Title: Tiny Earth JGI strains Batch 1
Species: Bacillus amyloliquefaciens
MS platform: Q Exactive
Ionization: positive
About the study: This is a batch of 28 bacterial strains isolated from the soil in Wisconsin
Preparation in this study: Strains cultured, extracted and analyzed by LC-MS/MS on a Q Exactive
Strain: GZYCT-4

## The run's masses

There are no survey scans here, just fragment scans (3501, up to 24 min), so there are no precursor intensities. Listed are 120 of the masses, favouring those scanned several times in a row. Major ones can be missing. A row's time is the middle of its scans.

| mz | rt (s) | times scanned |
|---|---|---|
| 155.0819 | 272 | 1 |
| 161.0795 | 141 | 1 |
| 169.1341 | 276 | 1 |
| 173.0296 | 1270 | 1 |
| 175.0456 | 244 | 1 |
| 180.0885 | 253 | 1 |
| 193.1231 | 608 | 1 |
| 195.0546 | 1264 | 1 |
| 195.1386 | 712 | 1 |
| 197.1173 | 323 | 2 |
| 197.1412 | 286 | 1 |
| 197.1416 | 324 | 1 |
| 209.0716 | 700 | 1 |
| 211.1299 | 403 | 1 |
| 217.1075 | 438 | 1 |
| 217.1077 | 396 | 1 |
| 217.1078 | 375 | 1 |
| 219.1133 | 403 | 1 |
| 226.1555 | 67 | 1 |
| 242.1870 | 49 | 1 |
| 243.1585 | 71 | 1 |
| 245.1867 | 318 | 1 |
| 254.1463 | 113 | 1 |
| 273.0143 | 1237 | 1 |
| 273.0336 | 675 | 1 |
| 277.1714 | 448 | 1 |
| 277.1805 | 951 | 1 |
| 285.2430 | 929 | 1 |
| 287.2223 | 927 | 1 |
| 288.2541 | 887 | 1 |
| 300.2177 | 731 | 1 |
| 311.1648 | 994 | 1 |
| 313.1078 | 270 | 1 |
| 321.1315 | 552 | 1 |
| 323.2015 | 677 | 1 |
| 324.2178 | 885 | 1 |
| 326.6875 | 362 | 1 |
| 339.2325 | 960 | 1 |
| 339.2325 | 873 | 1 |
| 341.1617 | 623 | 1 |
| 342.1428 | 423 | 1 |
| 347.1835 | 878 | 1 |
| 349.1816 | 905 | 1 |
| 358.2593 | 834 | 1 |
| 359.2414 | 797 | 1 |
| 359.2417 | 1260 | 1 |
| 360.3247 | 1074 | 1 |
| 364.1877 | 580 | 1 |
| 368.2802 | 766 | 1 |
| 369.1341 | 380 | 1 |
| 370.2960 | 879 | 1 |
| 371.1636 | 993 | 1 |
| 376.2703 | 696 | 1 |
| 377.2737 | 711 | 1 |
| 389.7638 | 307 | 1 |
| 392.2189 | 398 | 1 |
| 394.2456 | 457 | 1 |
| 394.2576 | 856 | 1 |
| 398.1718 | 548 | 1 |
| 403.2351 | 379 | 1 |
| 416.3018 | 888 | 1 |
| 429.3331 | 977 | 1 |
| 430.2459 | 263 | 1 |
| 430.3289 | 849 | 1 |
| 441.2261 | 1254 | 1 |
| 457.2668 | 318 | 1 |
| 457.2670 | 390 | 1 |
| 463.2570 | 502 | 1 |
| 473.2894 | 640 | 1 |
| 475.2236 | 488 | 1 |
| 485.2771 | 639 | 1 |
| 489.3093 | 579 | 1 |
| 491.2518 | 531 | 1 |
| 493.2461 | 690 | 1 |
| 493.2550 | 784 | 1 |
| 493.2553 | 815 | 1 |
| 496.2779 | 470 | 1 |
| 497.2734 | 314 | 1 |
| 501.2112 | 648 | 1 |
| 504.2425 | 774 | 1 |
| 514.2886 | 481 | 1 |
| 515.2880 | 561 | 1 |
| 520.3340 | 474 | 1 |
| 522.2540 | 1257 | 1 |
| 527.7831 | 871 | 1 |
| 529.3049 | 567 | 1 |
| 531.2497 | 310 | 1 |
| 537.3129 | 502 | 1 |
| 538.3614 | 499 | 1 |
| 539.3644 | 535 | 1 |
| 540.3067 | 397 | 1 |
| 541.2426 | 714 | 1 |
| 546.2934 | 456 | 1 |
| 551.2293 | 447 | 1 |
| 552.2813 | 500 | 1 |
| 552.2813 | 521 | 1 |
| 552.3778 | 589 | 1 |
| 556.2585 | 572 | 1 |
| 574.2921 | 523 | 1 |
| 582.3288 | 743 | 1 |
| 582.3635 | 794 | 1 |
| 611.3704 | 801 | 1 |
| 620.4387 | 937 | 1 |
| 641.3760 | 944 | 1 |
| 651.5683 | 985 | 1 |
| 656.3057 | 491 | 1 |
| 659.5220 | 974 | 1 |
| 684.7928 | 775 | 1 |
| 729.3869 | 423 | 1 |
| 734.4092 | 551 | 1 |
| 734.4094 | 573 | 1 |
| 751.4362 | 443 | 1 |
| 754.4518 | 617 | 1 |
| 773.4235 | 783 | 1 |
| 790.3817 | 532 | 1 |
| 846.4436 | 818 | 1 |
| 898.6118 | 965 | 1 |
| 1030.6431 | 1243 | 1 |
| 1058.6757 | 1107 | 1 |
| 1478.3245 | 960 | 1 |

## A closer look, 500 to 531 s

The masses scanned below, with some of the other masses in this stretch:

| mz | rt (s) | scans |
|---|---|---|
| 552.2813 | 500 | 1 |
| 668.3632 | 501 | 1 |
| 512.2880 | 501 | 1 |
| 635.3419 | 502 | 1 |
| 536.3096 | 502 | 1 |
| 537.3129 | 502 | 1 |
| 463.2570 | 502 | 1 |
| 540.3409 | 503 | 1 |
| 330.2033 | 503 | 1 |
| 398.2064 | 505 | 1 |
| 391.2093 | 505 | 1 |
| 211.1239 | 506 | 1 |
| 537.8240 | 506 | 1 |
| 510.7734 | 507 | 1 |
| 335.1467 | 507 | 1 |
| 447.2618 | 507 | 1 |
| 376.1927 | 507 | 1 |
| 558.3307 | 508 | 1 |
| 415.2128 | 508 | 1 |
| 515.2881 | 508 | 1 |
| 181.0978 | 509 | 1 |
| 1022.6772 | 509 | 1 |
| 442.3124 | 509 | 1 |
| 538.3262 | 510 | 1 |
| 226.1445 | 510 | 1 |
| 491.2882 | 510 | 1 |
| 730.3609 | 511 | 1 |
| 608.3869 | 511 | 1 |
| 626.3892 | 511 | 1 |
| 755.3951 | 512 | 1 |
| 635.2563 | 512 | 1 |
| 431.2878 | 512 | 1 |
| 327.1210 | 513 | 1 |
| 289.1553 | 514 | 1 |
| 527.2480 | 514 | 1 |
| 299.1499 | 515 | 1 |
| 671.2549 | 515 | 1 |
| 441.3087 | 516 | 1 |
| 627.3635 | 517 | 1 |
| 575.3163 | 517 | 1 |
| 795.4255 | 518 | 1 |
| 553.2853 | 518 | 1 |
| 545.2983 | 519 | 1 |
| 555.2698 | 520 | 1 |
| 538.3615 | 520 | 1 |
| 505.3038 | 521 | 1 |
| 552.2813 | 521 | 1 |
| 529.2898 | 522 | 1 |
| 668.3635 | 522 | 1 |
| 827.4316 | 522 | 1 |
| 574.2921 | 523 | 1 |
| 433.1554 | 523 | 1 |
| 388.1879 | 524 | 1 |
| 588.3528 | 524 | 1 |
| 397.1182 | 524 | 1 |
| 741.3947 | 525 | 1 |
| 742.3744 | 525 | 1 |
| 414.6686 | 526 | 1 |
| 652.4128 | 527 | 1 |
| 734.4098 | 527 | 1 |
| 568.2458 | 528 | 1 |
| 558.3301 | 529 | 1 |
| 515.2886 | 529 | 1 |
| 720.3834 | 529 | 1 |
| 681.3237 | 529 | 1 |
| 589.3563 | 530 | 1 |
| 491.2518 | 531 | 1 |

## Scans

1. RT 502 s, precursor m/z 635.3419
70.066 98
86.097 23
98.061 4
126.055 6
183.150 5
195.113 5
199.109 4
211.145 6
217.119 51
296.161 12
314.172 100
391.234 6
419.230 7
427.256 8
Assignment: C30H47N6O9+; most likely C30H46N6O9 as [M+H]+. No structure assigned.
Ranked candidates for C30H46N6O9 [M+H]+: CC(C)CC(NC(=O)C1CCCN1C(=O)C1CCC(=O)N1)C(=O)N1CCCC1C(=O)N1CCCC1C(=O)NC(C(=O)O)C(C)O (in silico) 12%; none of these 88%
Peaks: 427.256 C20H35N4O6+; 314.172 C14H24N3O5+; 296.161 C14H22N3O4+; 217.119 C9H17N2O4+; 211.145 C11H19N2O2+; 195.113 C10H15N2O2+; 183.150 C10H19N2O+; 126.055 C6H8NO2+; 98.061 C5H8NO+; 86.097 C5H12N+; 70.066 C4H8N+

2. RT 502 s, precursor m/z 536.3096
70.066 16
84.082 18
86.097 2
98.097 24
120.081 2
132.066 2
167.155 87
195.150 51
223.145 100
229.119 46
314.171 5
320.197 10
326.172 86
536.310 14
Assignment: Best ion formula, uncertain: C26H42N5O7+.
Peaks: 536.310 C26H42N5O7+ (precursor); 326.172 C15H24N3O5+; 320.197 C17H26N3O3+; 314.171 C14H24N3O5+; 229.119 C10H17N2O4+; 223.145 C12H19N2O2+; 195.150 C11H19N2O+; 167.155 C10H19N2+; 98.097 C6H12N+; 84.082 C5H10N+; 70.066 C4H8N+

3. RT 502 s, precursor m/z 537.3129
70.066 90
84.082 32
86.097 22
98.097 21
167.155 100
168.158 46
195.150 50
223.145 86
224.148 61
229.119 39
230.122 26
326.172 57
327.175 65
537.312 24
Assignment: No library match. No formula scored well. Fragments with one fitting formula: 167.155 C10H19N2+, 98.097 C6H12N+, 86.097 C5H12N+, 84.082 C5H10N+. Often a marker: 86.097 (leucine or isoleucine immonium), 84.082 (lysine or pipecolate immonium); isomers are possible.

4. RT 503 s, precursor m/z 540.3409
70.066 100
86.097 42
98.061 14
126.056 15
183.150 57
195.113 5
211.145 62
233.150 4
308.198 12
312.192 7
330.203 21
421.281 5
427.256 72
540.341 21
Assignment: Tentatively CCC(C)C(N)C(=O)N1CCCC1C(=O)N1CCCC1C(=O)NC(CC(C)C)C(=O)NC(C(=O)O)C(C)O or a related isomer (C26H45N5O7, [M+H]+). Class: Polypeptides.
Ranked candidates for C26H45N5O7 [M+H]+: CCC(C)C(N)C(=O)N1CCCC1C(=O)N1CCCC1C(=O)NC(CC(C)C)C(=O)NC(C(=O)O)C(C)O 28%; CCC(C)C(N)C(=O)N1CCCC1C(=O)N1CCCC1C(=O)NC(C(=O)NC(C(=O)O)C(C)O)C(C)CC (in silico) 3%; CC(C)CC(N)C(=O)N1CCCC1C(=O)N1CCCC1C(=O)NC(CC(C)C)C(=O)NC(C(=O)O)C(C)O (in silico) 3%; none of these 66%
Peaks: 540.341 C26H46N5O7+ (precursor); 427.256 C20H35N4O6+ (C6H11NO lost); 330.203 C15H28N3O5+; 312.192 C15H26N3O4+; 308.198 C16H26N3O3+; 211.145 C11H19N2O2+; 195.113 C10H15N2O2+; 183.150 C10H19N2O+; 126.056 C6H8NO2+; 98.061 C5H8NO+; 86.097 C5H12N+; 70.066 C4H8N+

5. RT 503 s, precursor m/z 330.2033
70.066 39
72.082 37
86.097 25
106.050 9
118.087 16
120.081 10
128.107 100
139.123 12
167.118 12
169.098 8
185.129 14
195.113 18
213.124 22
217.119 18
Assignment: C15H28N3O5+; most likely C15H27N3O5 as [M+H]+. No structure assigned.
Peaks: 217.119 C9H17N2O4+ (C6H11NO lost); 213.124 C10H17N2O3+ (C5H11NO2 lost); 195.113 C10H15N2O2+ (C5H13NO3 lost); 185.129 C9H17N2O2+ (C6H11NO3 lost); 169.098 C8H13N2O2+ (C7H15NO3 lost); 167.118 C9H15N2O+ (C6H13NO4 lost); 139.123 C8H15N2+ (C7H13NO5 lost); 128.107 C7H14NO+; 120.081 C8H10N+; 118.087 C5H12NO2+; 106.050 C3H8NO3+; 86.097 C5H12N+; 72.082 C4H10N+; 70.066 C4H8N+

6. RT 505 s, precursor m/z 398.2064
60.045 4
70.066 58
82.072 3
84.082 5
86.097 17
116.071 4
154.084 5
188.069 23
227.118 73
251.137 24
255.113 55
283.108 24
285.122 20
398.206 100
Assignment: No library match. No formula scored well. Fragments with one fitting formula: 116.071 C5H10NO2+, 86.097 C5H12N+, 84.082 C5H10N+. Often a marker: 86.097 (leucine or isoleucine immonium); isomers are possible.

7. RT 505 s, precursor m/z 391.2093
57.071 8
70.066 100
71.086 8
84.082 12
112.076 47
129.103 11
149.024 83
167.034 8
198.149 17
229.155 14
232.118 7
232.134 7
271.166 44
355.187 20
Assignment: C17H31N2O8+; most likely C17H30N2O8 as [M+H]+. No structure assigned. Class: Carboxylic acids and derivatives.
Peaks: 355.187 C17H27N2O6+ (2 H2O lost); 271.166 C13H23N2O4+ (C4H8O4 lost); 232.134 C14H18NO2+; 232.118 C10H18NO5+ (C7H13NO3 lost); 229.155 C11H21N2O3+ (C6H10O5 lost); 198.149 C11H20NO2+ (C6H11NO6 lost); 167.034 C8H7O4+; 149.024 C8H5O3+; 129.103 C6H13N2O+; 112.076 C6H10NO+; 84.082 C5H10N+; 71.086 C5H11+; 70.066 C4H8N+; 57.071 C4H9+

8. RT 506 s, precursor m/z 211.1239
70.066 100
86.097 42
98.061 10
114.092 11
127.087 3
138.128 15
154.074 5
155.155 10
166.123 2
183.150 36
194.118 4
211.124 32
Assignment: C14H15N2+; most likely C14H14N2 as [M+H]+. No structure assigned.

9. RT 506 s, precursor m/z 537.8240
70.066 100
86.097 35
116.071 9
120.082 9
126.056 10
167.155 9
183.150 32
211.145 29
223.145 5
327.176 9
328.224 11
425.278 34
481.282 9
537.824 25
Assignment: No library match. No formula scored well. Fragments with one fitting formula: 167.155 C10H19N2+, 126.056 C6H8NO2+, 120.082 C8H10N+, 116.071 C5H10NO2+, 86.097 C5H12N+. Often a marker: 86.097 (leucine or isoleucine immonium); isomers are possible.

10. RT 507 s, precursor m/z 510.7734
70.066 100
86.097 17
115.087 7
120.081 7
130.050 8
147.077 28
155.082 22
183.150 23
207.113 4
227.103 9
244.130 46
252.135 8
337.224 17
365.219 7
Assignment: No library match. No formula scored well. Fragments with one fitting formula: 155.082 C7H11N2O2+, 147.077 C5H11N2O3+, 130.050 C5H8NO3+, 120.081 C8H10N+, 115.087 C5H11N2O+, 86.097 C5H12N+. Often a marker: 86.097 (leucine or isoleucine immonium); isomers are possible.

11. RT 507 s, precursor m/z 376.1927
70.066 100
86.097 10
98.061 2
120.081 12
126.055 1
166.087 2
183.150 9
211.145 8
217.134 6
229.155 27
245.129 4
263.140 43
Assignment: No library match. No formula scored well. Fragments with one fitting formula: 120.081 C8H10N+, 86.097 C5H12N+.

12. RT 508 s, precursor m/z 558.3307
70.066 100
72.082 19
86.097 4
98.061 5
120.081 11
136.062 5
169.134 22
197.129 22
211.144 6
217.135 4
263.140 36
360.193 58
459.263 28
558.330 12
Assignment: C29H44N5O6+; most likely C29H43N5O6 as [M+H]+. No structure assigned. Class: Polypeptides.
Ranked candidates for C29H43N5O6 [M+H]+: CC(C)C(N)C(=O)NC(C(=O)N1CCCC1C(=O)N1CCCC1C(=O)NC(Cc1ccccc1)C(=O)O)C(C)C 58%; none of these 42%
Peaks: 558.330 C29H44N5O6+ (precursor); 360.193 C19H26N3O4+ (C10H18N2O2 lost); 263.140 C14H19N2O3+; 211.144 C11H19N2O2+; 197.129 C10H17N2O2+; 169.134 C9H17N2O+; 136.062 C5H6N5+; 120.081 C8H10N+; 98.061 C5H8NO+; 86.097 C5H12N+; 72.082 C4H10N+; 70.066 C4H8N+

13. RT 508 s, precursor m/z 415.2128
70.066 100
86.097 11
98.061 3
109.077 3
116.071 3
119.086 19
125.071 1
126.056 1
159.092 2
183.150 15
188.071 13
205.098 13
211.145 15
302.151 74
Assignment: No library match. No formula scored well. Fragments with one fitting formula: 119.086 C9H11+, 86.097 C5H12N+.

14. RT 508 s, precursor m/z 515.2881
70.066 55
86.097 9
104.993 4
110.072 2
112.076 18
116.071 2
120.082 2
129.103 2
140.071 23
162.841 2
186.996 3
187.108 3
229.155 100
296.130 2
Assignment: Composition C27H39N4O6+; not identified further.
Peaks: 229.155 C11H21N2O3+; 140.071 C7H10NO2+; 112.076 C6H10NO+; 86.097 C5H12N+; 70.066 C4H8N+

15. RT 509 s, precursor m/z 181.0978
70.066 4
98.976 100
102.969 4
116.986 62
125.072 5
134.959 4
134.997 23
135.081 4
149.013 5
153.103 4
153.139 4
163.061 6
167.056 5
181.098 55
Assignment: Best ion formula, uncertain: C9H13N2O2+. Possibly formed in the source. Much of the strong signal is not assigned to this ion.

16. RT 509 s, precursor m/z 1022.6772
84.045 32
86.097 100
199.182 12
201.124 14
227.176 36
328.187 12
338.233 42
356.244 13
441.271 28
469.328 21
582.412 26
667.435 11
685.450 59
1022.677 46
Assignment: C52H92N7O13+; most likely C52H91N7O13 as [M+H]+. No structure assigned. Class: Peptidomimetics.
Peaks: 1022.677 C52H92N7O13+ (precursor); 667.435 C39H59N2O7+; 469.328 C25H45N2O6+; 441.271 C20H41O10+; 356.244 C19H34NO5+; 338.233 C17H30N4O3+•; 227.176 C12H23N2O2+; 201.124 C9H17N2O3+; 199.182 C11H23N2O+; 86.097 C5H12N+; 84.045 C4H6NO+

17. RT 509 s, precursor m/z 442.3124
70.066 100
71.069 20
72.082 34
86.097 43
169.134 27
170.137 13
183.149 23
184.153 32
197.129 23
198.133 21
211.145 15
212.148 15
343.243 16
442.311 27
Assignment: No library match. No formula scored well. Fragments with one fitting formula: 169.134 C9H17N2O+, 86.097 C5H12N+. Often a marker: 86.097 (leucine or isoleucine immonium); isomers are possible.

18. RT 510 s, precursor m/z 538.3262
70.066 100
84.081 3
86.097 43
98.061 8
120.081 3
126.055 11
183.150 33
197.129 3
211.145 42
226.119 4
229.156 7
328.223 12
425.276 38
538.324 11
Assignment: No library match. No formula scored well. Fragments with one fitting formula: 126.055 C6H8NO2+, 98.061 C5H8NO+, 86.097 C5H12N+. Often a marker: 86.097 (leucine or isoleucine immonium); isomers are possible.

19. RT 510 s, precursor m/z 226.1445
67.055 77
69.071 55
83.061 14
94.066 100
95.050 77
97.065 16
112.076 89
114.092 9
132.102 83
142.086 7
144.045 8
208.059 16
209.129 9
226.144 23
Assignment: C12H20NO3+; most likely C12H19NO3 as [M+H]+. No structure assigned.
Ranked candidates for C12H19NO3 [M+H]+: C#CCCCC(=O)NCCCCCC(=O)O (in silico) 8%; 4-(hexa-2,4-dienoylamino)-4-methylpentanoic acid, CC=CC=CC(=O)NC(C)(C)CCC(=O)O 3%; C#CCCCC(=O)NC(C(=O)O)C(C)CC (in silico) 3%; none of these 86%
Peaks: 226.144 C12H20NO3+ (precursor); 142.086 C7H12NO2+ (C5H8O lost); 132.102 C6H14NO2+ (C6H6O lost); 114.092 C6H12NO+ (C6H8O2 lost); 112.076 C6H10NO+ (C6H10O2 lost); 97.065 C6H9O+ (C6H11NO2 lost); 95.050 C6H7O+ (C6H13NO2 lost); 94.066 C6H8N+ (C6H12O3 lost); 69.071 C5H9+ (C7H11NO3 lost); 67.055 C5H7+ (C7H13NO3 lost)

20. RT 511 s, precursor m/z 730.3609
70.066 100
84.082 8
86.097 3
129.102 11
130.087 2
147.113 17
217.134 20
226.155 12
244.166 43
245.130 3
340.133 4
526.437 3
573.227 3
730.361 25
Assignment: Composition C35H52N7O8S+; not identified further. Class: Polypeptides.
Peaks: 730.361 C35H52N7O8S+ (precursor); 244.166 C11H22N3O3+; 226.155 C11H20N3O2+; 217.134 C13H17N2O+; 147.113 C6H15N2O2+; 129.102 C6H13N2O+; 84.082 C5H10N+; 70.066 C4H8N+

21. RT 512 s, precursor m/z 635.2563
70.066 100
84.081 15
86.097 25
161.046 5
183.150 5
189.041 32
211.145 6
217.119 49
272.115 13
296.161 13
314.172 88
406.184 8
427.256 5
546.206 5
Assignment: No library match. No formula scored well. Fragments with one fitting formula: 86.097 C5H12N+, 84.081 C5H10N+. Often a marker: 86.097 (leucine or isoleucine immonium); isomers are possible.

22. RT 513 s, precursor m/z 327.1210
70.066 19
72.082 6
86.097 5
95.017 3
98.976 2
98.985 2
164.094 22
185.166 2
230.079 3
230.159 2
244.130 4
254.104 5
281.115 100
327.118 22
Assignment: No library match. Tentative formulas, best first: C15H15N6O3+ 0.28. Precursor loses CH2O2 to 281.115. Fragments with one fitting formula: 164.094 C7H10N5+.

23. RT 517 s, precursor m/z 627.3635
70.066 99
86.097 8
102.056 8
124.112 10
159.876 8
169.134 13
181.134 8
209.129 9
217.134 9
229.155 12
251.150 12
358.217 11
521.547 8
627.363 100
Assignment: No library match. No formula scored well. Fragments with one fitting formula: 169.134 C9H17N2O+, 124.112 C8H14N+, 102.056 C4H8NO2+, 86.097 C5H12N+.

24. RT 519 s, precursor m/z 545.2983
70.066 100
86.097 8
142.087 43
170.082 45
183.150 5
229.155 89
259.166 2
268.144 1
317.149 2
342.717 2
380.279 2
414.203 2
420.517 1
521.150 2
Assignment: Composition C28H41N4O7+; not identified further.
Peaks: 229.155 C11H21N2O3+; 183.150 C10H19N2O+; 170.082 C8H12NO3+; 142.087 C7H12NO2+; 86.097 C5H12N+; 70.066 C4H8N+

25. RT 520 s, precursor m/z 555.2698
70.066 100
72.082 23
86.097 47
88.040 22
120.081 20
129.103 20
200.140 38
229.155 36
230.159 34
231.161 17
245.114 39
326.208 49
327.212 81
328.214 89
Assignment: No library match. No formula scored well. Fragments with one fitting formula: 129.103 C6H13N2O+, 120.081 C8H10N+, 88.040 C3H6NO2+, 86.097 C5H12N+. Often a marker: 120.081 (phenylalanine immonium), 86.097 (leucine or isoleucine immonium); isomers are possible.

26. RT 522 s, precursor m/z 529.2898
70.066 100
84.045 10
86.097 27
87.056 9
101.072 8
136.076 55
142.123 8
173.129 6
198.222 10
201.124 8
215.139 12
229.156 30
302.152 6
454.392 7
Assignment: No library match. No formula scored well. Fragments with one fitting formula: 142.123 C8H16NO+, 136.076 C8H10NO+, 101.072 C4H9N2O+, 87.056 C3H7N2O+, 86.097 C5H12N+, 84.045 C4H6NO+. Often a marker: 136.076 (tyrosine immonium), 86.097 (leucine or isoleucine immonium); isomers are possible.

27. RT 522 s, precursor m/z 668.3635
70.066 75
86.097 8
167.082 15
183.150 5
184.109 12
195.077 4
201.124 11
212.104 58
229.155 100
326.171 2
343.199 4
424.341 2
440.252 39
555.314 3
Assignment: C30H50N7O10+; most likely C30H49N7O10 as [M+H]+. No structure assigned.
Peaks: 229.155 C11H21N2O3+; 212.104 C9H14N3O3+; 201.124 C9H17N2O3+; 195.077 C9H11N2O3+; 184.109 C8H14N3O2+; 183.150 C10H19N2O+; 167.082 C8H11N2O2+; 86.097 C5H12N+; 70.066 C4H8N+

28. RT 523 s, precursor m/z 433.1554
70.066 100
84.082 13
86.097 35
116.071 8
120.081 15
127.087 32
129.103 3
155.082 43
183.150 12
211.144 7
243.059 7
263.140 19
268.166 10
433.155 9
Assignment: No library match. No formula scored well. Fragments with one fitting formula: 155.082 C7H11N2O2+, 127.087 C6H11N2O+, 120.081 C8H10N+, 116.071 C5H10NO2+, 86.097 C5H12N+. Often a marker: 120.081 (phenylalanine immonium), 86.097 (leucine or isoleucine immonium); isomers are possible.

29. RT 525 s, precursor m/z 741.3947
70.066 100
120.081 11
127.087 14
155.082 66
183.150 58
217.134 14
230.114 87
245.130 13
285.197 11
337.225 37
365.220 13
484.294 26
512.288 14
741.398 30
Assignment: C36H53N8O9+; most likely C36H52N8O9 as [M+H]+. No structure assigned.
Ranked candidates for C36H52N8O9 [M+H]+: CCC(C)C(NC(=O)C1CCCN1C(=O)CNC(=O)C1CCCN1C(=O)C(N)Cc1ccccc1)C(=O)N1CCCC1C(=O)NC(CC(N)=O)C(=O)O 39%; none of these 61%
Peaks: 741.398 C36H53N8O9+ (precursor); 484.294 C26H38N5O4+; 365.220 C18H29N4O4+; 337.225 C17H29N4O3+; 285.197 C18H25N2O+; 245.130 C14H17N2O2+; 230.114 C9H16N3O4+; 217.134 C13H17N2O+; 183.150 C10H19N2O+; 155.082 C7H11N2O2+; 127.087 C6H11N2O+; 120.081 C8H10N+; 70.066 C4H8N+

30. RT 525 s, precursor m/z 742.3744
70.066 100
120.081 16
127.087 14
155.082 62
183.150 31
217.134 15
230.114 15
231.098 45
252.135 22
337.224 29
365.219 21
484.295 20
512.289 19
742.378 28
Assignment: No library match. No formula scored well. Fragments with one fitting formula: 155.082 C7H11N2O2+, 127.087 C6H11N2O+, 120.081 C8H10N+. Often a marker: 120.081 (phenylalanine immonium); isomers are possible.

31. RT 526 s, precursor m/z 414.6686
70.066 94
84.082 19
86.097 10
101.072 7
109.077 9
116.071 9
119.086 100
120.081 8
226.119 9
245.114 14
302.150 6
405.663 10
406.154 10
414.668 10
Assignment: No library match. No formula scored well. Fragments with one fitting formula: 120.081 C8H10N+, 119.086 C9H11+, 116.071 C5H10NO2+, 109.077 C6H9N2+, 101.072 C4H9N2O+, 86.097 C5H12N+, 84.082 C5H10N+. Often a marker: 84.082 (lysine or pipecolate immonium); isomers are possible.

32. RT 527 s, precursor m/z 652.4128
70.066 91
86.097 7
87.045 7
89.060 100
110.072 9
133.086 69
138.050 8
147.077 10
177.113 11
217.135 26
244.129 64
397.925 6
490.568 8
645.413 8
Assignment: Best ion formula, uncertain: C28H62NO15+. Class: Organooxygen compounds.
Peaks: 177.113 C8H17O4+; 133.086 C6H13O3+; 89.060 C4H9O2+; 87.045 C4H7O2+

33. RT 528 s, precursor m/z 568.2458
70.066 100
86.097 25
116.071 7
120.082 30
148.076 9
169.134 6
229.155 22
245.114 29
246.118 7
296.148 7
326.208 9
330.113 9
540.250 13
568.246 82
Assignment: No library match. No formula scored well. Fragments with one fitting formula: 169.134 C9H17N2O+, 120.082 C8H10N+, 116.071 C5H10NO2+, 86.097 C5H12N+. Often a marker: 120.082 (phenylalanine immonium), 86.097 (leucine or isoleucine immonium); isomers are possible.

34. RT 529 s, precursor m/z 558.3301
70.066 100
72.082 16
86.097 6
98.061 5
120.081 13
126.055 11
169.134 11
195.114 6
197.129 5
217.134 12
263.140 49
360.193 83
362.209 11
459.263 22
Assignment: C29H44N5O6+; most likely C29H43N5O6 as [M+H]+. No structure assigned. Class: Polypeptides.
Ranked candidates for C29H43N5O6 [M+H]+: CC(C)C(N)C(=O)NC(C(=O)N1CCCC1C(=O)N1CCCC1C(=O)NC(Cc1ccccc1)C(=O)O)C(C)C 58%; none of these 42%
Peaks: 362.209 C19H28N3O4+ (C10H16N2O2 lost); 360.193 C19H26N3O4+ (C10H18N2O2 lost); 263.140 C14H19N2O3+; 217.134 C13H17N2O+; 197.129 C10H17N2O2+; 195.114 C10H15N2O2+; 169.134 C9H17N2O+; 126.055 C6H8NO2+; 120.081 C8H10N+; 98.061 C5H8NO+; 86.097 C5H12N+; 72.082 C4H10N+; 70.066 C4H8N+

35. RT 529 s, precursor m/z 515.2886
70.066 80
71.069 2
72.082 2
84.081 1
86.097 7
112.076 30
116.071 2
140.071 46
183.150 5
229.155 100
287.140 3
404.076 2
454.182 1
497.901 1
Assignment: C27H39N4O6+; most likely C27H38N4O6 as [M+H]+. No structure assigned.
Peaks: 229.155 C11H21N2O3+; 183.150 C10H19N2O+; 140.071 C7H10NO2+; 112.076 C6H10NO+; 86.097 C5H12N+; 70.066 C4H8N+

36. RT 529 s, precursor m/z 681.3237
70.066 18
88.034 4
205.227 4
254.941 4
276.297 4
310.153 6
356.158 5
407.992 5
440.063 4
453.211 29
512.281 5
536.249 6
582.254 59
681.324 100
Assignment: C32H46N6NaO9+; most likely C32H46N6O9 as [M+Na]+. No structure assigned.
Peaks: 681.324 C32H46N6NaO9+ (precursor); 582.254 C27H37N5NaO8+ (C5H9NO lost); 536.249 C26H35N5NaO6+ (C6H11NO3 lost); 356.158 C14H22N5O6+; 310.153 C16H21N3NaO2+; 70.066 C4H8N+

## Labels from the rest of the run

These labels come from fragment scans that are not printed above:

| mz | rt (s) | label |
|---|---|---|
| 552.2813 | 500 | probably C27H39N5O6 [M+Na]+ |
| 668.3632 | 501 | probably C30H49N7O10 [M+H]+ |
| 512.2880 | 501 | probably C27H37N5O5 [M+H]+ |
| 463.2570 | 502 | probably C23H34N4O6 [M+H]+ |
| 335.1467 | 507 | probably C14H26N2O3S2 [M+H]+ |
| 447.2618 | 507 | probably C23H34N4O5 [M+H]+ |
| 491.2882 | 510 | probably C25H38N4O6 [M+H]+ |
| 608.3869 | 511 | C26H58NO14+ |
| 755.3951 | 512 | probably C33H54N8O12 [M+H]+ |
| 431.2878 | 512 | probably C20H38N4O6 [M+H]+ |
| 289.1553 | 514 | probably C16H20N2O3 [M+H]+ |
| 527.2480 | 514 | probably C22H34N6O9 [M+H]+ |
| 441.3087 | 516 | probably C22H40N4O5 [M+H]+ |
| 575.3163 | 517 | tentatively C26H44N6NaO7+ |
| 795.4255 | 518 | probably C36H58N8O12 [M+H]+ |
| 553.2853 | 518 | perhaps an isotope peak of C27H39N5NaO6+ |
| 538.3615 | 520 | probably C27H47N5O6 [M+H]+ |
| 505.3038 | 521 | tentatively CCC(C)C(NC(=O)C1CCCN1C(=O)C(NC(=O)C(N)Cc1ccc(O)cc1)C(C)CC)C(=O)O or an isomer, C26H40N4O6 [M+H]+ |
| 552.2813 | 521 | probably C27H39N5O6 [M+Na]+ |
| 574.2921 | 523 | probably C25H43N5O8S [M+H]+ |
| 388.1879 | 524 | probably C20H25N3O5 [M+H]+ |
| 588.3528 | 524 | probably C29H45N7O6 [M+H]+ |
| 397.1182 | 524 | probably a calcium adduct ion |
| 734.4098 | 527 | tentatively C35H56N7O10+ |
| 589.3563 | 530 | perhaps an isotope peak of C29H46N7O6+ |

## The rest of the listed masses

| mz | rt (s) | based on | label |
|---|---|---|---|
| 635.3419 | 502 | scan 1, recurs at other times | probably C30H46N6O9 [M+H]+ (perhaps background, or a peak's tail) |
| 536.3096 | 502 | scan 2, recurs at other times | tentatively C26H42N5O7+ (perhaps background, or a peak's tail) |
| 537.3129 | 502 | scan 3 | unassigned |
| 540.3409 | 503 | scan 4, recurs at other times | tentatively CCC(C)C(N)C(=O)N1CCCC1C(=O)N1CCCC1C(=O)NC(CC(C)C)C(=O)NC(C(=O)O)C(C)O or an isomer, C26H45N5O7 [M+H]+ (perhaps background, or a peak's tail) |
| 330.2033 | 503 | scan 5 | probably C15H27N3O5 [M+H]+ |
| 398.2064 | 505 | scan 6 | unassigned |
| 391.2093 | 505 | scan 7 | probably C17H30N2O8 [M+H]+ |
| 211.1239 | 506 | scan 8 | probably C14H14N2 [M+H]+ |
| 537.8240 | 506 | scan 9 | unassigned |
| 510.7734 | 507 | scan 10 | unassigned |
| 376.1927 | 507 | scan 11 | unassigned |
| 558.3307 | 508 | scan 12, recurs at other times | probably C29H43N5O6 [M+H]+ (perhaps background, or a peak's tail) |
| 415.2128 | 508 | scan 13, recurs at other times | unassigned (perhaps background, or a peak's tail) |
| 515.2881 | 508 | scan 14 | C27H39N4O6+ |
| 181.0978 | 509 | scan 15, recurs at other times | tentatively C9H13N2O2+ (the spectrum may be mixed) (perhaps background, or a peak's tail) |
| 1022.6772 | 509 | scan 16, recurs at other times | probably C52H91N7O13 [M+H]+ (perhaps background, or a peak's tail) |
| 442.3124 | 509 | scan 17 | unassigned |
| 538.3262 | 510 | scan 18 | unassigned |
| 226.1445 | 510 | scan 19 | probably C12H19NO3 [M+H]+ |
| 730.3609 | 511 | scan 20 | C35H52N7O8S+ |
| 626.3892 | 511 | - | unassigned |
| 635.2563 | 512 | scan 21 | unassigned |
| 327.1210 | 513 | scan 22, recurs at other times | unassigned (perhaps background, or a peak's tail) |
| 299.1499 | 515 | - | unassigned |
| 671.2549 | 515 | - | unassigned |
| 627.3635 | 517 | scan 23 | unassigned |
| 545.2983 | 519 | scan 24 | C28H41N4O7+ |
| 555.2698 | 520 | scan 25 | unassigned |
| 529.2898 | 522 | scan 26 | unassigned |
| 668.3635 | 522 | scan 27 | probably C30H49N7O10 [M+H]+ |
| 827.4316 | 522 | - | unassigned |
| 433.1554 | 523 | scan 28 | unassigned |
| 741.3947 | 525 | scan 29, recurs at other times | probably C36H52N8O9 [M+H]+ (perhaps background, or a peak's tail) |
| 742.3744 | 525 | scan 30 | unassigned |
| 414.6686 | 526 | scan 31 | unassigned |
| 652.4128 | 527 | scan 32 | tentatively C28H62NO15+ |
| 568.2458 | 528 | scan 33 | unassigned |
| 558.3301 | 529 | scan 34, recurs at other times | probably C29H43N5O6 [M+H]+ (perhaps background, or a peak's tail) |
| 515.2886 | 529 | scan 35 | probably C27H38N4O6 [M+H]+ |
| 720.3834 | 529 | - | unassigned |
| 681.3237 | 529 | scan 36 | probably C32H46N6O9 [M+Na]+ |
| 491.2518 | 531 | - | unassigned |